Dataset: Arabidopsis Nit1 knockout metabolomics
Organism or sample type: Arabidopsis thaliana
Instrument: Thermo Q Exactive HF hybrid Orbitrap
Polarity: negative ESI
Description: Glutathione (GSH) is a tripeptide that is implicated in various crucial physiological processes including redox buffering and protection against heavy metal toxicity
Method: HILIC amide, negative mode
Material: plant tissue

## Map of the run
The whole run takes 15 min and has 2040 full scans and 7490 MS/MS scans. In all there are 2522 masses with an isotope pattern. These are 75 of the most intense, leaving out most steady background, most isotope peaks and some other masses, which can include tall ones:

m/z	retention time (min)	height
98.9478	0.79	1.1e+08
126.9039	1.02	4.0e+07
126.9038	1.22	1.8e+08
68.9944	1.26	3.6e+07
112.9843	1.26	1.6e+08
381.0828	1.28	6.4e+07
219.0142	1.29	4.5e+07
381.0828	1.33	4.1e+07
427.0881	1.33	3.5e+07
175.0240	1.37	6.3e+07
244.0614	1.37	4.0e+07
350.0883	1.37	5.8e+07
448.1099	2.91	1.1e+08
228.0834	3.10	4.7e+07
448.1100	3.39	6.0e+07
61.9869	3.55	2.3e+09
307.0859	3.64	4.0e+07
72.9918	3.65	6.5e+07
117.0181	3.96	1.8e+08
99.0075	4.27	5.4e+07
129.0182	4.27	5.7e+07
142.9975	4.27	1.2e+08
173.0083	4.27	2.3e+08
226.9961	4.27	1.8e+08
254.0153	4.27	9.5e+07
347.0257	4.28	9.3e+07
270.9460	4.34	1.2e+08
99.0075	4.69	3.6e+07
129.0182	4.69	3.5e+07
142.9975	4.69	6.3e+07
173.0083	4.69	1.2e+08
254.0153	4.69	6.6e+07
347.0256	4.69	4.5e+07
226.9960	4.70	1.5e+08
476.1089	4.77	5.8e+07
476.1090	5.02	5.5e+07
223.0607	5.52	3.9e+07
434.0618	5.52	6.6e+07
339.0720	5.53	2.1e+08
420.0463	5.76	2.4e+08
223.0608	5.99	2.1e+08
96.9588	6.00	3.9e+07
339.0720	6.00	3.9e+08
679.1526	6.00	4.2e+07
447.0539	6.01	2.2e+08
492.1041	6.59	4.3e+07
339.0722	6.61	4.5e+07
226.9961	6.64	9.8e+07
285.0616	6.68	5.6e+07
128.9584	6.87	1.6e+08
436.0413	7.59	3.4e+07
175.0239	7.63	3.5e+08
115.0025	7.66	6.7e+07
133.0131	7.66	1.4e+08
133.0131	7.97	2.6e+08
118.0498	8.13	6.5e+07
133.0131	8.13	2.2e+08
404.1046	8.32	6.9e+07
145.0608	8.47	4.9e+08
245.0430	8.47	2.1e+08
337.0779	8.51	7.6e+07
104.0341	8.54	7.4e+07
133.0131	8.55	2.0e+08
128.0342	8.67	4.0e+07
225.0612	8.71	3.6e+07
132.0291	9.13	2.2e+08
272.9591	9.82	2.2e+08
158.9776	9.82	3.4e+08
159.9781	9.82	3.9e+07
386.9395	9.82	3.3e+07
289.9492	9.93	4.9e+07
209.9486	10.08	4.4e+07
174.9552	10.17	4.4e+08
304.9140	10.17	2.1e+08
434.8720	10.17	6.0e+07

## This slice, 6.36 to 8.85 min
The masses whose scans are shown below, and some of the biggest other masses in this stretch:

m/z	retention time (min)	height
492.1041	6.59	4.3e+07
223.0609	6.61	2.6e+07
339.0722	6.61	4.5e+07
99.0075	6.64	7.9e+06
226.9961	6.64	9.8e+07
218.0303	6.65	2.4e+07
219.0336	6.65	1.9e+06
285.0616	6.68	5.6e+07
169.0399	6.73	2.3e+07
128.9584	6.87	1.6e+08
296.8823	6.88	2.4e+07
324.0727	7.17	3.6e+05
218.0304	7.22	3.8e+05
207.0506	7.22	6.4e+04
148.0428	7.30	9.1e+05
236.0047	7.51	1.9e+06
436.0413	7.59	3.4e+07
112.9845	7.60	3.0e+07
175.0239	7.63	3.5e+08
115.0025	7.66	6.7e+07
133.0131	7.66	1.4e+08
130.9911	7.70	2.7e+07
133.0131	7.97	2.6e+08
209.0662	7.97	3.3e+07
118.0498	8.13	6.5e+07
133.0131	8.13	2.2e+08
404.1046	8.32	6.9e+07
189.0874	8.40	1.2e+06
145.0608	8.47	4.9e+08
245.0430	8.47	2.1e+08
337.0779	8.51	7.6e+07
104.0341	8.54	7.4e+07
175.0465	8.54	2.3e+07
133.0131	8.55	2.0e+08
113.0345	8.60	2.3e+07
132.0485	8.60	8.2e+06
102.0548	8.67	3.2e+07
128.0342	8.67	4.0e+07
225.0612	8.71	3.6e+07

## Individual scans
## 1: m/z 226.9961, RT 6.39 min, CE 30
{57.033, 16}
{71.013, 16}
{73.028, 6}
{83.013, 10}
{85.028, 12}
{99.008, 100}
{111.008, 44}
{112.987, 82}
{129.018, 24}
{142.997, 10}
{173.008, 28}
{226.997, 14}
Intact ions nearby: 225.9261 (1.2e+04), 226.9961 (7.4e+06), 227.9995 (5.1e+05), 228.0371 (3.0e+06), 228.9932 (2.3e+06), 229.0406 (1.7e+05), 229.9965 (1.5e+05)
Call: C6H8ClO7-; most likely C6H9ClO7 as [M-H]-. No structure assigned.
Peak assignments:
- m/z 57.033 C3H5O-
- m/z 71.013 C3H3O2-
- m/z 73.028 C3H5O2-
- m/z 83.013 C4H3O2-
- m/z 85.028 C4H5O2-
- m/z 99.008 C4H3O3-
- m/z 111.008 C5H3O3-
- m/z 112.987 C4HO4-
- m/z 129.018 C5H5O4- (CH3ClO3 lost)
- m/z 142.997 C5H3O5-
- m/z 173.008 C6H5O6-
- m/z 226.997 C6H8ClO7- precursor
Candidates, with the chance of each:
- O=C1OC(C(O)CO)C2(O)OC12O as [M+Cl]- (8%)
- 5-[(1S)-1,2-dihydroxyethyl]-4-hydroperoxyoxolane-2,3-dione, O=C1OC(C(O)CO)C(OO)C1=O as [M+Cl]- (7%)
- 5-[(1S)-1,2-dihydroxyethyl]-3,3-dihydroxyoxolane-2,4-dione, O=C1OC(C(O)CO)C(=O)C1(O)O as [M+Cl]- (6%)
- O=C(O)C(O)C(O)C(Cl)C(O)C(=O)O as [M-H]- (in silico) (4%)
- none of these (75%)

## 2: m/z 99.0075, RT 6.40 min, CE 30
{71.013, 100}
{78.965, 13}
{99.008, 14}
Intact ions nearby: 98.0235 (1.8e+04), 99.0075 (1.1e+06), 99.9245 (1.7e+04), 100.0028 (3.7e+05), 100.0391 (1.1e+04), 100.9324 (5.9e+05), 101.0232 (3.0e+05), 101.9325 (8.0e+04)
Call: Best ion formula, uncertain: C4H3O3-.
Peak assignments:
- m/z 71.013 C3H3O2- (CO lost)
- m/z 99.008 C4H3O3- precursor

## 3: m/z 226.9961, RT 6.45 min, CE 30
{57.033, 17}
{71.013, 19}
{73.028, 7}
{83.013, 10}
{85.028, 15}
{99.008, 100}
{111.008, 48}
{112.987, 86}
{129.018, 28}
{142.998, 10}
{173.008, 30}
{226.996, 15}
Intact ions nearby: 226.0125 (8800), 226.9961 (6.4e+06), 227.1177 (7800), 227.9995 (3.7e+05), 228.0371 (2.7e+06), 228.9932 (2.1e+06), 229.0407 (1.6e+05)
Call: C6H8ClO7-; most likely C6H9ClO7 as [M-H]-. No structure assigned.
Peak assignments:
- m/z 57.033 C3H5O-
- m/z 71.013 C3H3O2-
- m/z 73.028 C3H5O2-
- m/z 83.013 C4H3O2-
- m/z 85.028 C4H5O2-
- m/z 99.008 C4H3O3-
- m/z 111.008 C5H3O3-
- m/z 112.987 C4HO4-
- m/z 129.018 C5H5O4- (CH3ClO3 lost)
- m/z 142.998 C5H3O5-
- m/z 173.008 C6H5O6-
- m/z 226.996 C6H8ClO7- precursor
Candidates, with the chance of each:
- O=C1OC(C(O)CO)C2(O)OC12O as [M+Cl]- (8%)
- 5-[(1S)-1,2-dihydroxyethyl]-4-hydroperoxyoxolane-2,3-dione, O=C1OC(C(O)CO)C(OO)C1=O as [M+Cl]- (7%)
- 5-[(1S)-1,2-dihydroxyethyl]-3,3-dihydroxyoxolane-2,4-dione, O=C1OC(C(O)CO)C(=O)C1(O)O as [M+Cl]- (6%)
- O=C(O)C(O)C(O)C(Cl)C(O)C(=O)O as [M-H]- (in silico) (4%)
- none of these (75%)

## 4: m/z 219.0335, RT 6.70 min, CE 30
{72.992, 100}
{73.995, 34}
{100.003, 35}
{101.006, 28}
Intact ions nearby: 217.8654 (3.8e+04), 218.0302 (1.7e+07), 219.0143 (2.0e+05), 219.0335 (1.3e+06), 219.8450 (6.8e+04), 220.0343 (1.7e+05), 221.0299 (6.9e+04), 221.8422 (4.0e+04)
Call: Small ions: 72.992 C2HO3-. No confident formula. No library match.

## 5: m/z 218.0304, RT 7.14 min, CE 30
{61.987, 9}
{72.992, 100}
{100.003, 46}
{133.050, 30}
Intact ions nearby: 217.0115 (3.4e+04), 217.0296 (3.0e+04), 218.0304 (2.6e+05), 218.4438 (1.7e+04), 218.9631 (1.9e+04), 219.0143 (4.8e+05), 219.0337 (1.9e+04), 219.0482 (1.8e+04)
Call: Small ions: 100.003 C3H2NO3-, 72.992 C2HO3-. No confident formula. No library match.

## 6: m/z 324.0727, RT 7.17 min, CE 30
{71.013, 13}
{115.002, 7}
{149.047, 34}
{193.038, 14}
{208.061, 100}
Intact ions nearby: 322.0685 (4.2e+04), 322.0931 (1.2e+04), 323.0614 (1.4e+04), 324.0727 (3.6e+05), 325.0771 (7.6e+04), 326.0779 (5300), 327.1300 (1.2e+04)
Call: C14H14NO8-; most likely C14H15NO8 as [M-H]-. No structure assigned.

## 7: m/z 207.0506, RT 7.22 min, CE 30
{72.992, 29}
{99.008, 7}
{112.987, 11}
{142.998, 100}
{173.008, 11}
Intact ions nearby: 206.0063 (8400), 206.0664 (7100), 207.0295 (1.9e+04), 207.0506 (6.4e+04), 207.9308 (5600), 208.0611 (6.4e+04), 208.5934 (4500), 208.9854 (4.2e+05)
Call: Best ion formula, uncertain: C7H11O7-.
Peak assignments:
- m/z 72.992 C2HO3-
- m/z 99.008 C4H3O3-
- m/z 112.987 C4HO4-
- m/z 142.998 C5H3O5-
- m/z 173.008 C6H5O6-

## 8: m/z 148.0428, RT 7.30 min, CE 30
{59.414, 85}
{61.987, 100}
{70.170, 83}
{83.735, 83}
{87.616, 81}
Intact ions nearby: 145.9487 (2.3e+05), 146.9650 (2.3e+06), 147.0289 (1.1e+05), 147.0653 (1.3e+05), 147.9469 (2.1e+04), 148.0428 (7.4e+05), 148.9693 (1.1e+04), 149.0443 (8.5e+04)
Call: Best ion formula, uncertain: C5H10NO2S-. Another ion of the same compound would help confirm this. Much of the strong signal is not assigned to this ion.

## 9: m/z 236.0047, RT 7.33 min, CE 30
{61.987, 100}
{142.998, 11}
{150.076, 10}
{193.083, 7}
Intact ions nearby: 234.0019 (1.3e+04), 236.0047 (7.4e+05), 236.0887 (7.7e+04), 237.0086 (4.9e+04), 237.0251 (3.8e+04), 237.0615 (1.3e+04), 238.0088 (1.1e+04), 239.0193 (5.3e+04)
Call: Tentative formulas, best first: C6H6NO9- 0.69; C7H10NO4S2- 0.31. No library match.

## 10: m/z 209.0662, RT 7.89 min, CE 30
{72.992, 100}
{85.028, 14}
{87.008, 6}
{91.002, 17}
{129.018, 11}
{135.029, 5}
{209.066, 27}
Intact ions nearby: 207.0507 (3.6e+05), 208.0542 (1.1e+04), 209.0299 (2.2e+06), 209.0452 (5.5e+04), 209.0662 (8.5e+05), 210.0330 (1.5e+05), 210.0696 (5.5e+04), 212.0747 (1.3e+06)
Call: Best ion formula, uncertain: C7H13O7-. The spectrum may be mixed.
Peak assignments:
- m/z 72.992 C2HO3-
- m/z 85.028 C4H5O2-
- m/z 87.008 C3H3O3-
- m/z 91.002 C2H3O4-
- m/z 129.018 C5H5O4-
- m/z 135.029 C4H7O5- (C3H6O2 lost)
- m/z 209.066 C7H13O7- precursor

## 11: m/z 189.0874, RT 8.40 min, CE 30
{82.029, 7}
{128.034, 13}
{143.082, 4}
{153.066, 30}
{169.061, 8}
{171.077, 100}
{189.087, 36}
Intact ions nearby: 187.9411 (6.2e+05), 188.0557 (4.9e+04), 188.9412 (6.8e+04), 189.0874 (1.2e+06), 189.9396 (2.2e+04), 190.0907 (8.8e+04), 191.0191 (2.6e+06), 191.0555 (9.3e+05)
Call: Tentatively n5-(2-hydroxyethyl)-l-glutamine, NC(CCC(=O)NCCO)C(=O)O (C7H14N2O4, [M-H]-).
Peak assignments:
- m/z 82.029 C4H4NO-
- m/z 128.034 C5H6NO3- (C2H7NO lost)
- m/z 143.082 C6H11N2O2- (CH2O2 lost)
- m/z 153.066 C7H9N2O2- (2 H2O lost)
- m/z 171.077 C7H11N2O3- (H2O lost)
- m/z 189.087 C7H13N2O4- precursor
Candidates for C7H14N2O4 [M-H]-, with the chance of each:
- n5-(2-hydroxyethyl)-l-glutamine, NC(CCC(=O)NCCO)C(=O)O (64%)
- none of these (36%)

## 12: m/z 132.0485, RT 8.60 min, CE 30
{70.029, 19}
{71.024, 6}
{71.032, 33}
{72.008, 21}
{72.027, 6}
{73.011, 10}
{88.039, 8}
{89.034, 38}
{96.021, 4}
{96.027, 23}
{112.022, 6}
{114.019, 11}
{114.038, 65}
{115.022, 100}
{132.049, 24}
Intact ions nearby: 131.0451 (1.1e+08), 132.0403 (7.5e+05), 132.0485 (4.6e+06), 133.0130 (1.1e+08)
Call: Neutral losses: 2 H2O to 96.027. Small ions: 70.029 C3H4NO-. No confident formula. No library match.

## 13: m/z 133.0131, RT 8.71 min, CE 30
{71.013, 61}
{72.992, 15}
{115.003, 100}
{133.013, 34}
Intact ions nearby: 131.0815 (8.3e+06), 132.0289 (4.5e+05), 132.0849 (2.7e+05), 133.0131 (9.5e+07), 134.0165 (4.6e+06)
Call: The ion is C4H5O5-. Class: Hydroxy acids and derivatives.
Peak assignments:
- m/z 71.013 C3H3O2- (CH2O3 lost)
- m/z 72.992 C2HO3- (C2H4O2 lost)
- m/z 115.003 C4H3O4- (H2O lost)
- m/z 133.013 C4H5O5- precursor

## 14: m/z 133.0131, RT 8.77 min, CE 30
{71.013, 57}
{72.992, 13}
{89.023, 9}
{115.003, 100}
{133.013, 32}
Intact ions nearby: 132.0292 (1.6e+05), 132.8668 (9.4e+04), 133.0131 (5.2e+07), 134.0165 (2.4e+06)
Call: The ion is C4H5O5-.
Peak assignments:
- m/z 71.013 C3H3O2- (CH2O3 lost)
- m/z 72.992 C2HO3- (C2H4O2 lost)
- m/z 89.023 C3H5O3- (CO2 lost)
- m/z 115.003 C4H3O4- (H2O lost)
- m/z 133.013 C4H5O5- precursor

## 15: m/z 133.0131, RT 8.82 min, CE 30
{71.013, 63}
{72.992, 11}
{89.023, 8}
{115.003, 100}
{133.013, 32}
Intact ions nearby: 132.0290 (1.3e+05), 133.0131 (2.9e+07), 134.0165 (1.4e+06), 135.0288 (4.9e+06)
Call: The ion is C4H5O5-.
Peak assignments:
- m/z 71.013 C3H3O2- (CH2O3 lost)
- m/z 72.992 C2HO3- (C2H4O2 lost)
- m/z 89.023 C3H5O3- (CO2 lost)
- m/z 115.003 C4H3O4- (H2O lost)
- m/z 133.013 C4H5O5- precursor

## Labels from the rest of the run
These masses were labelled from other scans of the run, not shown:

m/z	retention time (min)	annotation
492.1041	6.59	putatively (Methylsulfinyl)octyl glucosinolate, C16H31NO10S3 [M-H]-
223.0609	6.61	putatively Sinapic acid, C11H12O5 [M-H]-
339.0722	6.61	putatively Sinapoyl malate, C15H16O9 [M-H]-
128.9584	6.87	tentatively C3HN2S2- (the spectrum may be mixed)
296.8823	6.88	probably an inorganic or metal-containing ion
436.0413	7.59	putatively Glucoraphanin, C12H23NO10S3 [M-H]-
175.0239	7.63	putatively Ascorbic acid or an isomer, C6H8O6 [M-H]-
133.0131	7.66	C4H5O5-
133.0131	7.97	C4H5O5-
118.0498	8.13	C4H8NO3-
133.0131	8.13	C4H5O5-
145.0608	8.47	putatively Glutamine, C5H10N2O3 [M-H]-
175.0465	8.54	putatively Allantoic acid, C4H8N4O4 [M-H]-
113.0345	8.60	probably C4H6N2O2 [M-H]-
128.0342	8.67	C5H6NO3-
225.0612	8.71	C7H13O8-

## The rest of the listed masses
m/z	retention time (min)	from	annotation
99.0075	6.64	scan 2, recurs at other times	tentatively C4H3O3- (perhaps background, or a peak's tail)
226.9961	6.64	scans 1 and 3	probably C6H9ClO7 [M-H]-
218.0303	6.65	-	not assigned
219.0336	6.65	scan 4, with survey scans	probably an isotope peak of 218.0303
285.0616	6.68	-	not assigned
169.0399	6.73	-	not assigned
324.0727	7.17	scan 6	probably C14H15NO8 [M-H]-
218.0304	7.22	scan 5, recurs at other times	not assigned (perhaps background, or a peak's tail)
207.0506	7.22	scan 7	tentatively C7H11O7-
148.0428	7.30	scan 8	tentatively C5H10NO2S- (the spectrum may be mixed)
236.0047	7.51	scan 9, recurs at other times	not assigned (perhaps background, or a peak's tail)
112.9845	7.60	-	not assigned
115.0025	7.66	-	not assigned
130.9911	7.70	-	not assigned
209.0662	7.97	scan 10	tentatively C7H13O7- (the spectrum may be mixed)
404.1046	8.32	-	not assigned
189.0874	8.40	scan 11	tentatively n5-(2-hydroxyethyl)-l-glutamine, C7H14N2O4 [M-H]-
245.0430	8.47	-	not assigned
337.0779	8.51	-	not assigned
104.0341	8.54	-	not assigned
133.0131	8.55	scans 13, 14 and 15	C4H5O5-
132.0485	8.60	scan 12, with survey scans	probably an isotope peak of 131.0451
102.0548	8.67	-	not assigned